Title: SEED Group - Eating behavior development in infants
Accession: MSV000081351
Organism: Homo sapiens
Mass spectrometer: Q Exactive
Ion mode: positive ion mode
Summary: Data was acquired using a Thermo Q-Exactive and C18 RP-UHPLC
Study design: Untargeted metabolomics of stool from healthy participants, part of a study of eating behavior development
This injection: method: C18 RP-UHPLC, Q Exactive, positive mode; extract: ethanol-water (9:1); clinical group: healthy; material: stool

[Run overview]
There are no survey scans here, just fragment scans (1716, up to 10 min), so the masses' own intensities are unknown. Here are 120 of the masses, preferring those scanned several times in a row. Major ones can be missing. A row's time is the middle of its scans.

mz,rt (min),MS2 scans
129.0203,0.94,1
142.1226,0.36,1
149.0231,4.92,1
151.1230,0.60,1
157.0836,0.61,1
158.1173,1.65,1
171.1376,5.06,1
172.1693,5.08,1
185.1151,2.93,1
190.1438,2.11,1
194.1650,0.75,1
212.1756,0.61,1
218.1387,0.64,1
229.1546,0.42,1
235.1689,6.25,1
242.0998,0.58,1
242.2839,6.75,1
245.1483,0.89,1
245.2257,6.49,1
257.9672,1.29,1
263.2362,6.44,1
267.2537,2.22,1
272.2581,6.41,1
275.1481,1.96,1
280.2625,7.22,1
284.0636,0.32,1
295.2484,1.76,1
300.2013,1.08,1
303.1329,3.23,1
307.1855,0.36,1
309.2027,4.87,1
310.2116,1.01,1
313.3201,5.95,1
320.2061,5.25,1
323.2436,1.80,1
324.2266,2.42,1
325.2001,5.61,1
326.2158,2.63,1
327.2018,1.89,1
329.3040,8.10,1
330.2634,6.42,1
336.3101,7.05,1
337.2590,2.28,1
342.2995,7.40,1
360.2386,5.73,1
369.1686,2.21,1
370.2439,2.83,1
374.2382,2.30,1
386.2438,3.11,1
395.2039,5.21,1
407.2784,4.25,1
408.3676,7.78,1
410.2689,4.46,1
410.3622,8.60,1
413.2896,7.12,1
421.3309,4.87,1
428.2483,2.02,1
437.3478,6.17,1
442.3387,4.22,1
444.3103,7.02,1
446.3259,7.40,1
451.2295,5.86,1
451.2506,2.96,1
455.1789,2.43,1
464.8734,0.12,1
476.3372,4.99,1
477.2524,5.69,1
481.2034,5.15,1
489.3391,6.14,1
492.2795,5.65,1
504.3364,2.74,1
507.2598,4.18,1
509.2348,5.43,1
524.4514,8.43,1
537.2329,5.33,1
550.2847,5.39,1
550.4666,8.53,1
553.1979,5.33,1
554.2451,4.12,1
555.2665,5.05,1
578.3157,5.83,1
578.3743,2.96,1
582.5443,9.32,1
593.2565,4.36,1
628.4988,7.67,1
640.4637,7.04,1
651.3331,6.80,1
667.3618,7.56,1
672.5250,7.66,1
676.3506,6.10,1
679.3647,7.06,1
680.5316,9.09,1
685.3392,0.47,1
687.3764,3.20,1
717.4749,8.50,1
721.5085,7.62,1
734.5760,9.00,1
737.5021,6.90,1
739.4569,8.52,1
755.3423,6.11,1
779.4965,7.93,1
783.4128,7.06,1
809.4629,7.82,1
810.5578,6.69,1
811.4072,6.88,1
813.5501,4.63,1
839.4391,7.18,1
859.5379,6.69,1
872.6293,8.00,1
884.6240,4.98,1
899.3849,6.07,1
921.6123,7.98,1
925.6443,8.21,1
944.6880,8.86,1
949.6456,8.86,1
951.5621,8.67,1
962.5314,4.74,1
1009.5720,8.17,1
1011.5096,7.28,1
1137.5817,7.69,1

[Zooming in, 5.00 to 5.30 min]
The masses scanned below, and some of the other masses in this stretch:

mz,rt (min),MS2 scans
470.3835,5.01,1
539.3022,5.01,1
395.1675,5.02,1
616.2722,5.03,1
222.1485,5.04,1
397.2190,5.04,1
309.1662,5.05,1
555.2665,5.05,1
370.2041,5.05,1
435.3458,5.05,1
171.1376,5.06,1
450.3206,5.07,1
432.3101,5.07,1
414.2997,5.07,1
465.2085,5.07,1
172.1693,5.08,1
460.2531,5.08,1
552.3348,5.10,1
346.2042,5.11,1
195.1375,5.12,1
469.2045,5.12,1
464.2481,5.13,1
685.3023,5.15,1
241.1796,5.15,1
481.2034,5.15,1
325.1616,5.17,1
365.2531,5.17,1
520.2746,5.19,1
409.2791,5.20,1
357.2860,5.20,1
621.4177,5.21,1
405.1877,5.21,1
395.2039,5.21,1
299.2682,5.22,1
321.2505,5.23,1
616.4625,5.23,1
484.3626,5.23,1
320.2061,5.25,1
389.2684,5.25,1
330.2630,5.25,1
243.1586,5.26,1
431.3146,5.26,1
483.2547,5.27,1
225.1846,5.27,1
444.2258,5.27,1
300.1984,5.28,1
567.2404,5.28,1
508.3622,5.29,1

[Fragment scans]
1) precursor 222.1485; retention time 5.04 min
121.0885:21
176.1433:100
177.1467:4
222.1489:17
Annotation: Ion formula C13H20NO2+; adduct and structure open. Likely class: Carboxylic acids and derivatives.
Peak formulas, by exact mass:
m/z 176.1433 C12H18N+ (CH2O2 lost)
m/z 222.1489 precursor

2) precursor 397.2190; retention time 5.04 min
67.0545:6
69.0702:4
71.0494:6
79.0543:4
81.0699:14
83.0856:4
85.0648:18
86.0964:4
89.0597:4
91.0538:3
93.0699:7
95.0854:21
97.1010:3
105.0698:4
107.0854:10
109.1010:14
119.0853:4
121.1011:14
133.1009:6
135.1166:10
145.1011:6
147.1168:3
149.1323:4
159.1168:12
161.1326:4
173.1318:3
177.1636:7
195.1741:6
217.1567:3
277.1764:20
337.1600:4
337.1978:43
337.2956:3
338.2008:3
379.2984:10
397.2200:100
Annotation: Likely formula C19H34O7 ([M+Na]+, ion C19H34NaO7+).
Peak formulas, by exact mass:
m/z 67.0545 C5H7+
m/z 69.0702 C5H9+
m/z 71.0494 C4H7O+
m/z 79.0543 C6H7+
m/z 81.0699 C6H9+
m/z 83.0856 C6H11+
m/z 85.0648 C5H9O+
m/z 89.0597 C4H9O2+
m/z 91.0538 C7H7+
m/z 93.0699 C7H9+
m/z 95.0854 C7H11+
m/z 97.1010 C7H13+
m/z 105.0698 C8H9+
m/z 107.0854 C8H11+
m/z 109.1010 C8H13+
m/z 119.0853 C9H11+
m/z 135.1166 C10H15+
m/z 145.1011 C11H13+
m/z 147.1168 C11H15+
m/z 149.1323 C11H17+
m/z 159.1168 C12H15+
m/z 161.1326 C12H17+
m/z 173.1318 C13H17+
m/z 177.1636 C13H21+
m/z 195.1741 C13H23O+
m/z 217.1567 C13H22NaO+ (C6H12O6 lost)
m/z 277.1764 C15H26NaO3+ (C4H8O4 lost)
m/z 337.1978 C17H30NaO5+ (C2H4O2 lost)
m/z 397.2200 precursor

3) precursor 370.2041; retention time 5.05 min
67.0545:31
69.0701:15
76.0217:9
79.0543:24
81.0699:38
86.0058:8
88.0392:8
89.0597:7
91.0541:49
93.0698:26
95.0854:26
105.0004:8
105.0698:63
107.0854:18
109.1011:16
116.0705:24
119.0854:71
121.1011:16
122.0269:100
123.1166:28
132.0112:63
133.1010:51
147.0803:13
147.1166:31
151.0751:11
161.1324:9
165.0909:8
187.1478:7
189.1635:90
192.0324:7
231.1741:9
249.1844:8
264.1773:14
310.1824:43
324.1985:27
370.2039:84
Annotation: Likely formula C19H31NO4S ([M+H]+, ion C19H32NO4S+).
Structure candidates for C19H31NO4S [M+H]+, most likely first:
CCCCCCCC=CC=CC=CC(CC(=O)O)SCC(N)C(=O)O (in silico): 0.14
something else: 0.86
Peak formulas, by exact mass:
m/z 67.0545 C5H7+
m/z 69.0701 C5H9+
m/z 76.0217 C2H6NS+
m/z 79.0543 C6H7+
m/z 81.0699 C6H9+
m/z 86.0058 C3H4NS+
m/z 88.0392 C3H6NO2+
m/z 91.0541 C7H7+
m/z 93.0698 C7H9+
m/z 95.0854 C7H11+
m/z 105.0004 C3H5O2S+
m/z 105.0698 C8H9+
m/z 107.0854 C8H11+
m/z 109.1011 C8H13+
m/z 116.0705 C5H10NO2+
m/z 119.0854 C9H11+
m/z 122.0269 C3H8NO2S+
m/z 123.1166 C9H15+
m/z 132.0112 C4H6NO2S+
m/z 147.0803 C10H11O+
m/z 147.1166 C11H15+
m/z 151.0751 C9H11O2+
m/z 161.1324 C12H17+
m/z 165.0909 C10H13O2+
m/z 187.1478 C14H19+ (C5H13NO4S lost)
m/z 189.1635 C14H21+ (C5H11NO4S lost)
m/z 192.0324 C6H10NO4S+ (C13H22 lost)
m/z 231.1741 C16H23O+ (C3H9NO3S lost)
m/z 249.1844 C16H25O2+ (C3H7NO2S lost)
m/z 264.1773 C16H26NS+ (C3H6O4 lost)
m/z 310.1824 C17H28NO2S+ (C2H4O2 lost)
m/z 324.1985 C18H30NO2S+ (CH2O2 lost)
m/z 370.2039 precursor

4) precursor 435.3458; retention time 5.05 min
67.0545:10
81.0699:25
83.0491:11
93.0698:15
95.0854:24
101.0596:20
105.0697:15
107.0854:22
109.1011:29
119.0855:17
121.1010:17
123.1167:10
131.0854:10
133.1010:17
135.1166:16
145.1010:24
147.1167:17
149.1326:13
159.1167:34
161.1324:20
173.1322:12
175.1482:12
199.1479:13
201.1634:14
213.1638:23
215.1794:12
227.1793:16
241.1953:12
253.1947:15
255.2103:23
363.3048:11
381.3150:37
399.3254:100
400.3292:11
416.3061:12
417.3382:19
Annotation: Ion formula C27H47O4+; adduct and structure open. Likely class: Steroids and steroid derivatives.
Peak formulas, by exact mass:
m/z 67.0545 C5H7+
m/z 81.0699 C6H9+
m/z 83.0491 C5H7O+
m/z 93.0698 C7H9+
m/z 95.0854 C7H11+
m/z 101.0596 C5H9O2+
m/z 105.0697 C8H9+
m/z 107.0854 C8H11+
m/z 109.1011 C8H13+
m/z 119.0855 C9H11+
m/z 123.1167 C9H15+
m/z 131.0854 C10H11+
m/z 135.1166 C10H15+
m/z 145.1010 C11H13+
m/z 147.1167 C11H15+
m/z 149.1326 C11H17+
m/z 159.1167 C12H15+
m/z 161.1324 C12H17+
m/z 173.1322 C13H17+
m/z 175.1482 C13H19+
m/z 199.1479 C15H19+
m/z 201.1634 C15H21+
m/z 213.1638 C16H21+
m/z 215.1794 C16H23+
m/z 227.1793 C17H23+
m/z 363.3048 C27H39+
m/z 381.3150 C27H41O+ (3 H2O lost)
m/z 399.3254 C27H43O2+ (2 H2O lost)
m/z 417.3382 C27H45O3+ (H2O lost)

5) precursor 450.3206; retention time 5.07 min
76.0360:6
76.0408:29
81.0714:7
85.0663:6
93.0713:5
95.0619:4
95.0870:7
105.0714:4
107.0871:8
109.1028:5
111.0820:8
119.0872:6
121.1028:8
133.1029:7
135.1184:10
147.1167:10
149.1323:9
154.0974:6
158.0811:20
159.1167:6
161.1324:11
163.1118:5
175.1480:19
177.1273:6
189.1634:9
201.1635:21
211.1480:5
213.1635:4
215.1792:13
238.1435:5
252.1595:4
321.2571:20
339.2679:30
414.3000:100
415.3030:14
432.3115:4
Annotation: Putatively Glycoursodeoxycholic acid (C26H43NO5, [M+H]+): OC1CCC2(C)C(C1)CC(O)C1C2CCC2(C)C(C(C)CCC(=O)NCC(=O)O)CCC12 Ambiguous: glycodeoxycholic acid (CC(CCC(=O)NCC(=O)O)C1CCC2C3CCC4CC(O)CCC4(C)C3CC(O)C12C) fits too. Compound class: Steroids and steroid derivatives.
Peak formulas, by exact mass:
m/z 147.1167 C11H15+
m/z 149.1323 C11H17+
m/z 158.0811 C7H12NO3+
m/z 159.1167 C12H15+
m/z 161.1324 C12H17+
m/z 163.1118 C11H15O+
m/z 175.1480 C13H19+
m/z 177.1273 C12H17O+
m/z 189.1634 C14H21+
m/z 201.1635 C15H21+
m/z 211.1480 C16H19+
m/z 213.1635 C16H21+
m/z 215.1792 C16H23+
m/z 238.1435 C13H20NO3+
m/z 252.1595 C14H22NO3+ (C12H22O2 lost)
m/z 321.2571 C24H33+
m/z 339.2679 C24H35O+
m/z 414.3000 C26H40NO3+ (2 H2O lost)
m/z 432.3115 C26H42NO4+ (H2O lost)

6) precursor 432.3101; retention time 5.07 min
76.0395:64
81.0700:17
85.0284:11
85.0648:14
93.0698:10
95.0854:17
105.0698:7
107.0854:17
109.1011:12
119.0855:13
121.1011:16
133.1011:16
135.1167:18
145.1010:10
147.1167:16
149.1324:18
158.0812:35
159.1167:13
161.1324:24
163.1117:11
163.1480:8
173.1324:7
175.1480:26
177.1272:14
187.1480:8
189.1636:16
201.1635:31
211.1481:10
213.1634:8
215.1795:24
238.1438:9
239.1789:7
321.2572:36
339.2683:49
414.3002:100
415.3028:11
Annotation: Comes out with scan 5, and together they fit one molecule, C26H43NO5, as [M+H]+ there and [M+H-H2O]+ here. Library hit: Glycoursodeoxycholic acid; C26H43NO5; [M+H-H2O]+; CC(CCC(=O)NCC(=O)O)C1CCC2C3C(O)CC4CC(O)CCC4(C)C3CCC12C. Class: Lipids and lipid-like molecules > Steroids and steroid derivatives.
Peak formulas, by exact mass:
m/z 76.0395 C2H6NO2+
m/z 81.0700 C6H9+
m/z 93.0698 C7H9+
m/z 95.0854 C7H11+
m/z 105.0698 C8H9+
m/z 107.0854 C8H11+
m/z 109.1011 C8H13+
m/z 119.0855 C9H11+
m/z 135.1167 C10H15+
m/z 145.1010 C11H13+
m/z 147.1167 C11H15+
m/z 149.1324 C11H17+
m/z 158.0812 C7H12NO3+ (*C(C)CCC(=O)NCC(=O)O)
m/z 159.1167 C12H15+
m/z 161.1324 C12H17+
m/z 163.1117 C11H15O+
m/z 163.1480 C12H19+
m/z 173.1324 C13H17+
m/z 175.1480 C13H19+
m/z 177.1272 C12H17O+
m/z 187.1480 C14H19+
m/z 189.1636 C14H21+
m/z 201.1635 C15H21+
m/z 211.1481 C16H19+
m/z 213.1634 C16H21+
m/z 215.1795 C16H23+
m/z 238.1438 C13H20NO3+ (C13H22O lost)
m/z 321.2572 C24H33+
m/z 339.2683 C24H35O+ (C2H7NO3 lost)
m/z 414.3002 C26H40NO3+ (H2O lost)

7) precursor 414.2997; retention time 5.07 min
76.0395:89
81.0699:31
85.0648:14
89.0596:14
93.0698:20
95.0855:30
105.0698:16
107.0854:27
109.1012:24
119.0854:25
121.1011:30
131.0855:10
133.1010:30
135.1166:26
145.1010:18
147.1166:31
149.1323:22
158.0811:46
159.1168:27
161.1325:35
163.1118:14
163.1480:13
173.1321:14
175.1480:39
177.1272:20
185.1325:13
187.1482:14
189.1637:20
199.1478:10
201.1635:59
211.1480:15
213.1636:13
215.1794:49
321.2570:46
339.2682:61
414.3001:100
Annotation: Appears at about the same time as scan 5, and the two masses fit one molecule, C26H43NO5, as [M+H]+ there and [M+H-2H2O]+ here. The ion is then C26H40NO3+.
Peak formulas, by exact mass:
m/z 76.0395 C2H6NO2+
m/z 81.0699 C6H9+
m/z 85.0648 C5H9O+
m/z 93.0698 C7H9+
m/z 95.0855 C7H11+
m/z 105.0698 C8H9+
m/z 107.0854 C8H11+
m/z 109.1012 C8H13+
m/z 119.0854 C9H11+
m/z 131.0855 C10H11+
m/z 135.1166 C10H15+
m/z 145.1010 C11H13+
m/z 147.1166 C11H15+
m/z 149.1323 C11H17+
m/z 158.0811 C7H12NO3+
m/z 159.1168 C12H15+
m/z 161.1325 C12H17+
m/z 163.1118 C11H15O+
m/z 163.1480 C12H19+
m/z 173.1321 C13H17+
m/z 175.1480 C13H19+
m/z 177.1272 C12H17O+
m/z 185.1325 C14H17+
m/z 187.1482 C14H19+
m/z 189.1637 C14H21+
m/z 199.1478 C15H19+
m/z 201.1635 C15H21+
m/z 211.1480 C16H19+
m/z 213.1636 C16H21+
m/z 215.1794 C16H23+ (C10H17NO3 lost)
m/z 321.2570 C24H33+ (C2H7NO3 lost)
m/z 339.2682 C24H35O+ (C2H5NO2 lost)
m/z 414.3001 precursor

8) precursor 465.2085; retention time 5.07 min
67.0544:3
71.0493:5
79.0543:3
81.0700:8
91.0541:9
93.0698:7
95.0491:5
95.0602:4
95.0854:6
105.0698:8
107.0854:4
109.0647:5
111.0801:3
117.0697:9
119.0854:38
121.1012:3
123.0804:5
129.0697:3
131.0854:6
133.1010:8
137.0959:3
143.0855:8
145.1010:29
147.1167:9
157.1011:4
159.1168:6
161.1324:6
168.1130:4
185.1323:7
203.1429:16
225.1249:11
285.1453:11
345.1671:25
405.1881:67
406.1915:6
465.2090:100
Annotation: Likely formula C22H34O9 ([M+Na]+, ion C22H34NaO9+).
Peak formulas, by exact mass:
m/z 71.0493 C4H7O+
m/z 79.0543 C6H7+
m/z 81.0700 C6H9+
m/z 91.0541 C7H7+
m/z 93.0698 C7H9+
m/z 95.0491 C6H7O+
m/z 95.0854 C7H11+
m/z 105.0698 C8H9+
m/z 107.0854 C8H11+
m/z 109.0647 C7H9O+
m/z 117.0697 C9H9+
m/z 119.0854 C9H11+
m/z 123.0804 C8H11O+
m/z 129.0697 C10H9+
m/z 131.0854 C10H11+
m/z 137.0959 C9H13O+
m/z 143.0855 C11H11+
m/z 145.1010 C11H13+
m/z 147.1167 C11H15+
m/z 157.1011 C12H13+
m/z 159.1168 C12H15+
m/z 161.1324 C12H17+
m/z 185.1323 C14H17+
m/z 203.1429 C14H19O+
m/z 225.1249 C14H18NaO+
m/z 285.1453 C16H22NaO3+ (C6H12O6 lost)
m/z 345.1671 C18H26NaO5+ (C4H8O4 lost)
m/z 405.1881 C20H30NaO7+ (C2H4O2 lost)
m/z 465.2090 precursor

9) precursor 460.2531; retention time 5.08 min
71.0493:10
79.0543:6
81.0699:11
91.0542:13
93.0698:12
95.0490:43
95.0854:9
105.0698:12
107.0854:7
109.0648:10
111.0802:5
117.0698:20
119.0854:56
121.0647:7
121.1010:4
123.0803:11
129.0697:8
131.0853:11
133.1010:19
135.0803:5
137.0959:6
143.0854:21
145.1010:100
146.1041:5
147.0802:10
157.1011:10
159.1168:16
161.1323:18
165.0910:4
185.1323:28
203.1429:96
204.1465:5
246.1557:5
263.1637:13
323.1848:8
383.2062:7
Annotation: Appears at about the same time as scan 8, and together they fit one molecule, C22H34O9, as [M+Na]+ there and [M+NH4]+ here. The ion is then C22H38NO9+.
Peak formulas, by exact mass:
m/z 71.0493 C4H7O+
m/z 79.0543 C6H7+
m/z 81.0699 C6H9+
m/z 91.0542 C7H7+
m/z 93.0698 C7H9+
m/z 95.0490 C6H7O+
m/z 95.0854 C7H11+
m/z 105.0698 C8H9+
m/z 107.0854 C8H11+
m/z 109.0648 C7H9O+
m/z 111.0802 C7H11O+
m/z 117.0698 C9H9+
m/z 119.0854 C9H11+
m/z 121.0647 C8H9O+
m/z 123.0803 C8H11O+
m/z 129.0697 C10H9+
m/z 131.0853 C10H11+
m/z 135.0803 C9H11O+
m/z 137.0959 C9H13O+
m/z 143.0854 C11H11+
m/z 145.1010 C11H13+
m/z 147.0802 C10H11O+
m/z 157.1011 C12H13+
m/z 159.1168 C12H15+
m/z 161.1323 C12H17+
m/z 165.0910 C10H13O2+
m/z 185.1323 C14H17+
m/z 203.1429 C14H19O+
m/z 263.1637 C16H23O3+ (C6H15NO6 lost)
m/z 323.1848 C18H27O5+ (C4H11NO4 lost)
m/z 383.2062 C20H31O7+ (C2H7NO2 lost)

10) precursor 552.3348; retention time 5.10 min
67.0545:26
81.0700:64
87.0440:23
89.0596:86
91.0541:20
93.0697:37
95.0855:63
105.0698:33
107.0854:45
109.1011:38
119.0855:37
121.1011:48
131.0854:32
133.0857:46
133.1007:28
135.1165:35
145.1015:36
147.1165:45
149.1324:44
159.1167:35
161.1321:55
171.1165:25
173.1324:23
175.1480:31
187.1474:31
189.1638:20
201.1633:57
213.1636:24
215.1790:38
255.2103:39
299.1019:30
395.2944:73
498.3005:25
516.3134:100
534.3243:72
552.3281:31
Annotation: Ion formula C30H50NO6S+; adduct and structure open. Likely class: Steroids and steroid derivatives.
Peak formulas, by exact mass:
m/z 67.0545 C5H7+
m/z 81.0700 C6H9+
m/z 87.0440 C4H7O2+
m/z 91.0541 C7H7+
m/z 93.0697 C7H9+
m/z 95.0855 C7H11+
m/z 105.0698 C8H9+
m/z 107.0854 C8H11+
m/z 109.1011 C8H13+
m/z 119.0855 C9H11+
m/z 131.0854 C10H11+
m/z 135.1165 C10H15+
m/z 145.1015 C11H13+
m/z 147.1165 C11H15+
m/z 149.1324 C11H17+
m/z 159.1167 C12H15+
m/z 161.1321 C12H17+
m/z 171.1165 C13H15+
m/z 173.1324 C13H17+
m/z 175.1480 C13H19+
m/z 187.1474 C14H19+
m/z 189.1638 C14H21+
m/z 201.1633 C15H21+
m/z 213.1636 C16H21+
m/z 215.1790 C16H23+
m/z 255.2103 C19H27+
m/z 395.2944 C27H39O2+
m/z 498.3005 C27H46O6S+•
m/z 516.3134 C30H46NO4S+ (2 H2O lost)
m/z 534.3243 C30H48NO5S+ (H2O lost)

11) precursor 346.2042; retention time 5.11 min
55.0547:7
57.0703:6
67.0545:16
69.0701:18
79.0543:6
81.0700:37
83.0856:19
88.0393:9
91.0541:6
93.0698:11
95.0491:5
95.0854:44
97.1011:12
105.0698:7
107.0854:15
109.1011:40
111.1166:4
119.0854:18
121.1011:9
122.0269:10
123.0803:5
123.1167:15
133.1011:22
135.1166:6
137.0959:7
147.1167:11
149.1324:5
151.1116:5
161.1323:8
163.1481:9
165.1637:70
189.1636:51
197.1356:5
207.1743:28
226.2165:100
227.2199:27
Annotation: Ion formula C17H32NO4S+; adduct and structure open.
Peak formulas, by exact mass:
m/z 55.0547 C4H7+
m/z 57.0703 C4H9+
m/z 67.0545 C5H7+
m/z 69.0701 C5H9+
m/z 79.0543 C6H7+
m/z 81.0700 C6H9+
m/z 83.0856 C6H11+
m/z 88.0393 C3H6NO2+
m/z 91.0541 C7H7+
m/z 93.0698 C7H9+
m/z 95.0491 C6H7O+
m/z 95.0854 C7H11+
m/z 97.1011 C7H13+
m/z 105.0698 C8H9+
m/z 107.0854 C8H11+
m/z 109.1011 C8H13+
m/z 119.0854 C9H11+
m/z 122.0269 C3H8NO2S+
m/z 123.0803 C8H11O+
m/z 123.1167 C9H15+
m/z 135.1166 C10H15+
m/z 137.0959 C9H13O+
m/z 147.1167 C11H15+
m/z 149.1324 C11H17+ (C6H15NO4S lost)
m/z 151.1116 C10H15O+ (C7H17NO3S lost)
m/z 161.1323 C12H17+
m/z 163.1481 C12H19+ (C5H13NO4S lost)
m/z 165.1637 C12H21+ (C5H11NO4S lost)
m/z 189.1636 C14H21+
m/z 197.1356 C12H21S+ (C5H11NO4 lost)
m/z 207.1743 C14H23O+ (C3H9NO3S lost)
m/z 226.2165 C14H28NO+ (C3H4O3S lost)

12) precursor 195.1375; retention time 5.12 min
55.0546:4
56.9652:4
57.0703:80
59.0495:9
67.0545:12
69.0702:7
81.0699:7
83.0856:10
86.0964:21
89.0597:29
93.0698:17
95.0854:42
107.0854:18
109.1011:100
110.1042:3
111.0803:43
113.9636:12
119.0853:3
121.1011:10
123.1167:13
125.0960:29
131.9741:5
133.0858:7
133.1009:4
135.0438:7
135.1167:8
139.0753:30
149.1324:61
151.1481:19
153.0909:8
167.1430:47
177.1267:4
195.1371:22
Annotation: Formula only (level 4): ion C12H19O2+; adduct uncertain.
Peak formulas, by exact mass:
m/z 57.0703 C4H9+ (C8H10O2 lost)
m/z 59.0495 C3H7O+ (C9H12O lost)
m/z 67.0545 C5H7+ (C7H12O2 lost)
m/z 69.0702 C5H9+ (C7H10O2 lost)
m/z 81.0699 C6H9+ (C6H10O2 lost)
m/z 83.0856 C6H11+ (C6H8O2 lost)
m/z 93.0698 C7H9+ (C5H10O2 lost)
m/z 95.0854 C7H11+ (C5H8O2 lost)
m/z 107.0854 C8H11+ (C4H8O2 lost)
m/z 109.1011 C8H13+ (C4H6O2 lost)
m/z 111.0803 C7H11O+ (C5H8O lost)
m/z 123.1167 C9H15+ (C3H4O2 lost)
m/z 125.0960 C8H13O+ (C4H6O lost)
m/z 135.1167 C10H15+ (C2H4O2 lost)
m/z 139.0753 C8H11O2+ (C4H8 lost)
m/z 149.1324 C11H17+ (CH2O2 lost)
m/z 151.1481 C11H19+ (CO2 lost)
m/z 153.0909 C9H13O2+ (C3H6 lost)
m/z 167.1430 C11H19O+ (CO lost)
m/z 177.1267 C12H17O+ (H2O lost)
m/z 195.1371 precursor

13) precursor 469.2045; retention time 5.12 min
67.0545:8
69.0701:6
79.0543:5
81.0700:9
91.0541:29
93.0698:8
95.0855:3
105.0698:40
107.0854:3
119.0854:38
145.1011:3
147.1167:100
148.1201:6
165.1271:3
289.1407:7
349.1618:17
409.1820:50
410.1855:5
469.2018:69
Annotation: Likely formula C21H34O10 ([M+Na]+, ion C21H34NaO10+).
Peak formulas, by exact mass:
m/z 67.0545 C5H7+
m/z 69.0701 C5H9+
m/z 79.0543 C6H7+
m/z 81.0700 C6H9+
m/z 91.0541 C7H7+
m/z 93.0698 C7H9+
m/z 105.0698 C8H9+
m/z 119.0854 C9H11+
m/z 147.1167 C11H15+
m/z 289.1407 C15H22NaO4+ (C6H12O6 lost)
m/z 349.1618 C17H26NaO6+ (C4H8O4 lost)
m/z 409.1820 C19H30NaO8+ (C2H4O2 lost)
m/z 469.2018 precursor

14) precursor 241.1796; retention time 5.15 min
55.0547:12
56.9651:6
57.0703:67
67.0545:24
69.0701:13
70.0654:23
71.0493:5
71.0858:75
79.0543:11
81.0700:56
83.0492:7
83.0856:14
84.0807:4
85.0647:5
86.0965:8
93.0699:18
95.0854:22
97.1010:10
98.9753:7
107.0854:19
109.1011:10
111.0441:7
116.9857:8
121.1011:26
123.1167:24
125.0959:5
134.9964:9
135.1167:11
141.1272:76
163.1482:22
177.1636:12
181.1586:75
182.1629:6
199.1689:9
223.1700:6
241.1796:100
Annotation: Mass differences fit C2H2O to 199.1689, C2H4O2 to 181.1586, CH2O2 + H2O to 177.1636. Small ions: 163.1482 C12H19+, 135.1167 C10H15+, 123.1167 C9H15+, 111.0441 C6H7O2+, 109.1011 C8H13+, 107.0854 C8H11+, 97.1010 C7H13+, 95.0854 C7H11+, 93.0699 C7H9+, 85.0647 C5H9O+, 83.0856 C6H11+, 83.0492 C5H7O+, 81.0700 C6H9+, 79.0543 C6H7+, 71.0858 C5H11+, 71.0493 C4H7O+, 69.0701 C5H9+, 67.0545 C5H7+, 57.0703 C4H9+, 55.0547 C4H7+.

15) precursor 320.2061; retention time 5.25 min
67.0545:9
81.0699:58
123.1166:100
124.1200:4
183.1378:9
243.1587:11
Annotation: Ion formula C15H30NO6+; adduct and structure open.
Peak formulas, by exact mass:
m/z 67.0545 C5H7+
m/z 81.0699 C6H9+
m/z 123.1166 C9H15+ (C6H15NO6 lost)
m/z 183.1378 C11H19O2+ (C4H11NO4 lost)
m/z 243.1587 C13H23O4+ (C2H7NO2 lost)

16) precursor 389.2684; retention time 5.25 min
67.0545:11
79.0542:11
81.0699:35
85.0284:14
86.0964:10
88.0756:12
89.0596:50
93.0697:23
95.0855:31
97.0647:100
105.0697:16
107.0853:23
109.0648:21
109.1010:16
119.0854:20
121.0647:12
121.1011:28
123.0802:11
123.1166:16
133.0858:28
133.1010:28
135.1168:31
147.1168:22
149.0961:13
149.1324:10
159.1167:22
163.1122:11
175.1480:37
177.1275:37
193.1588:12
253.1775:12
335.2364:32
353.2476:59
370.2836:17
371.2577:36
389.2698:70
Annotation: Ion formula C24H37O4+; adduct and structure open.
Peak formulas, by exact mass:
m/z 67.0545 C5H7+
m/z 79.0542 C6H7+
m/z 81.0699 C6H9+
m/z 85.0284 C4H5O2+
m/z 93.0697 C7H9+
m/z 95.0855 C7H11+
m/z 97.0647 C6H9O+
m/z 105.0697 C8H9+
m/z 107.0853 C8H11+
m/z 109.0648 C7H9O+
m/z 109.1010 C8H13+
m/z 119.0854 C9H11+
m/z 121.0647 C8H9O+
m/z 123.0802 C8H11O+
m/z 123.1166 C9H15+
m/z 135.1168 C10H15+
m/z 147.1168 C11H15+
m/z 149.0961 C10H13O+
m/z 149.1324 C11H17+
m/z 159.1167 C12H15+
m/z 163.1122 C11H15O+
m/z 175.1480 C13H19+
m/z 177.1275 C12H17O+
m/z 193.1588 C13H21O+ (C11H16O3 lost)
m/z 335.2364 C24H31O+ (3 H2O lost)
m/z 353.2476 C24H33O2+ (2 H2O lost)
m/z 371.2577 C24H35O3+ (H2O lost)
m/z 389.2698 precursor

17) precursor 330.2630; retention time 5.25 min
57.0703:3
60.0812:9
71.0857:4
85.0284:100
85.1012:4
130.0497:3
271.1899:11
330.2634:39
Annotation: CAR 11:0, C18H35NO4, [M+H]+; acylcarnitine by its class-specific fragments.
Peak formulas, by exact mass:
m/z 60.0812 C3H10N+
m/z 85.0284 C4H5O2+
m/z 85.1012 C6H13+
m/z 271.1899 C15H27O4+ (C3H9N lost)
m/z 330.2634 precursor

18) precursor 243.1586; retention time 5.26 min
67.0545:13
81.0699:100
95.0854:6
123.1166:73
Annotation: Likely formula C13H22O4 ([M+H]+, ion C13H23O4+).
Peak formulas, by exact mass:
m/z 67.0545 C5H7+ (C8H16O4 lost)
m/z 81.0699 C6H9+ (C7H14O4 lost)
m/z 95.0854 C7H11+ (C6H12O4 lost)
m/z 123.1166 C9H15+ (C4H8O4 lost)

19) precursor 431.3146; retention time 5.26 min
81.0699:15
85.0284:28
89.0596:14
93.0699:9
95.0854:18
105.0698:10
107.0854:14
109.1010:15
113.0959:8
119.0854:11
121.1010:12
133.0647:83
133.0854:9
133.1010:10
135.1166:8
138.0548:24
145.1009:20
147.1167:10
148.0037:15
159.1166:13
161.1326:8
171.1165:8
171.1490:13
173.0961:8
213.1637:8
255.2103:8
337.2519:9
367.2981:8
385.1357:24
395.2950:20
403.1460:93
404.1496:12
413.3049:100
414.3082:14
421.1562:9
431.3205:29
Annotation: Ion formula C27H43O4+; adduct and structure open. Likely class: Steroids and steroid derivatives.
Peak formulas, by exact mass:
m/z 81.0699 C6H9+
m/z 85.0284 C4H5O2+
m/z 93.0699 C7H9+
m/z 95.0854 C7H11+
m/z 105.0698 C8H9+
m/z 107.0854 C8H11+
m/z 109.1010 C8H13+
m/z 113.0959 C7H13O+
m/z 119.0854 C9H11+
m/z 133.0647 C9H9O+
m/z 135.1166 C10H15+
m/z 145.1009 C11H13+
m/z 147.1167 C11H15+
m/z 159.1166 C12H15+
m/z 161.1326 C12H17+
m/z 171.1165 C13H15+
m/z 173.0961 C12H13O+
m/z 213.1637 C16H21+
m/z 255.2103 C19H27+ (C8H16O4 lost)
m/z 337.2519 C24H33O+
m/z 367.2981 C26H39O+ (CH2O2 + H2O lost)
m/z 395.2950 C27H39O2+ (2 H2O lost)
m/z 413.3049 C27H41O3+ (H2O lost)
m/z 431.3205 precursor

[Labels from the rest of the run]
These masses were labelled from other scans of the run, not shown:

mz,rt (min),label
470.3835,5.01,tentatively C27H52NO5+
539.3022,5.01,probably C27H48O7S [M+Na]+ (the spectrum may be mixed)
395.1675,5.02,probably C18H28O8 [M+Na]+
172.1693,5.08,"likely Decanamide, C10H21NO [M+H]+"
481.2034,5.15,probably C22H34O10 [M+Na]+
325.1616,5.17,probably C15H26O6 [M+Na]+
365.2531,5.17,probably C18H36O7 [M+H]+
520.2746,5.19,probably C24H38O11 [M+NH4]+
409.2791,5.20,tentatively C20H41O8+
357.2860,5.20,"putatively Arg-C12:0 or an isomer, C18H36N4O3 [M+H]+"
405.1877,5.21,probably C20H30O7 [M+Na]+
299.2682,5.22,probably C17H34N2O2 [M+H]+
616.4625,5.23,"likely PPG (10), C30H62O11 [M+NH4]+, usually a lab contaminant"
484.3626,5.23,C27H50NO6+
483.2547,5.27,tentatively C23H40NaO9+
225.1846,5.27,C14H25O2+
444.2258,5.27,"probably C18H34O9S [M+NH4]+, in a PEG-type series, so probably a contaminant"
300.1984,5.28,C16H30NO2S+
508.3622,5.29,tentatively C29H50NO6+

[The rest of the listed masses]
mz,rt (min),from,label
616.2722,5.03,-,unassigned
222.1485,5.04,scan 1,C13H20NO2+
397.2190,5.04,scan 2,probably C19H34O7 [M+Na]+
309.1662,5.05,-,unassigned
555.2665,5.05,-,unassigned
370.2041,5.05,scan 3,probably C19H31NO4S [M+H]+
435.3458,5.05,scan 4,C27H47O4+
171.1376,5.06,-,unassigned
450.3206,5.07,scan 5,"putatively Glycoursodeoxycholic acid or an isomer, C26H43NO5 [M+H]+"
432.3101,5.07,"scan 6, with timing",probably [M+H-H2O]+ of the molecule that gives 450.3206 (putatively Glycoursodeoxycholic acid or an isomer)
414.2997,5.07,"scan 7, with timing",probably [M+H-2H2O]+ of the molecule that gives 450.3206 (putatively Glycoursodeoxycholic acid or an isomer)
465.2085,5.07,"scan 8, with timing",probably [M+Na]+ of the molecule that gives 460.2531 (C22H34O9)
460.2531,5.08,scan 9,probably C22H34O9 [M+NH4]+
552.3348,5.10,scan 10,C30H50NO6S+
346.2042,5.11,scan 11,C17H32NO4S+
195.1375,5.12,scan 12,C12H19O2+
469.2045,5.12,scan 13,probably C21H34O10 [M+Na]+
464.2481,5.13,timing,probably [M+NH4]+ of the molecule that gives 469.2045 (C21H34O10)
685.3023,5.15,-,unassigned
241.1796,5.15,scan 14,unassigned
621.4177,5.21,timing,"probably [M+Na]+ of the molecule that gives 616.4625 (likely PPG (10)), usually a lab contaminant"
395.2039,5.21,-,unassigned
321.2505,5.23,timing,probably [M+Na]+ of the molecule that gives 299.2682 (C17H34N2O2)
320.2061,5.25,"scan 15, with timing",probably [M+NH4]+ of the molecule that gives 325.1616 (C15H26O6)
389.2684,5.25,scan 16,C24H37O4+
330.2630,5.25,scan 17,"CAR 11:0, C18H35NO4 [M+H]+"
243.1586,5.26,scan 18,probably C13H22O4 [M+H]+
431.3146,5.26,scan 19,C27H43O4+
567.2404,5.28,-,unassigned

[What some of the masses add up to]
- At 5.07 min, 3 masses probably come from one molecule, putatively Glycoursodeoxycholic acid or an isomer (C26H43NO5): 450.3206 [M+H]+, 432.3101 [M+H-H2O]+ and 414.2997 [M+H-2H2O]+.
- At 5.08 min, 2 masses probably come from one molecule, C22H34O9: 460.2531 [M+NH4]+ and 465.2085 [M+Na]+.
- At 5.12 min, 2 masses probably come from one molecule, C21H34O10: 469.2045 [M+Na]+ and 464.2481 [M+NH4]+.
- At 5.17 min, 2 masses probably come from one molecule, C15H26O6: 325.1616 [M+Na]+ and 320.2061 [M+NH4]+.
- At 5.22 min, 2 masses probably come from one molecule, C17H34N2O2: 299.2682 [M+H]+ and 321.2505 [M+Na]+.
- At 5.23 min, 2 masses probably come from one molecule, likely PPG (10) (C30H62O11), usually a lab contaminant: 616.4625 [M+NH4]+ and 621.4177 [M+Na]+.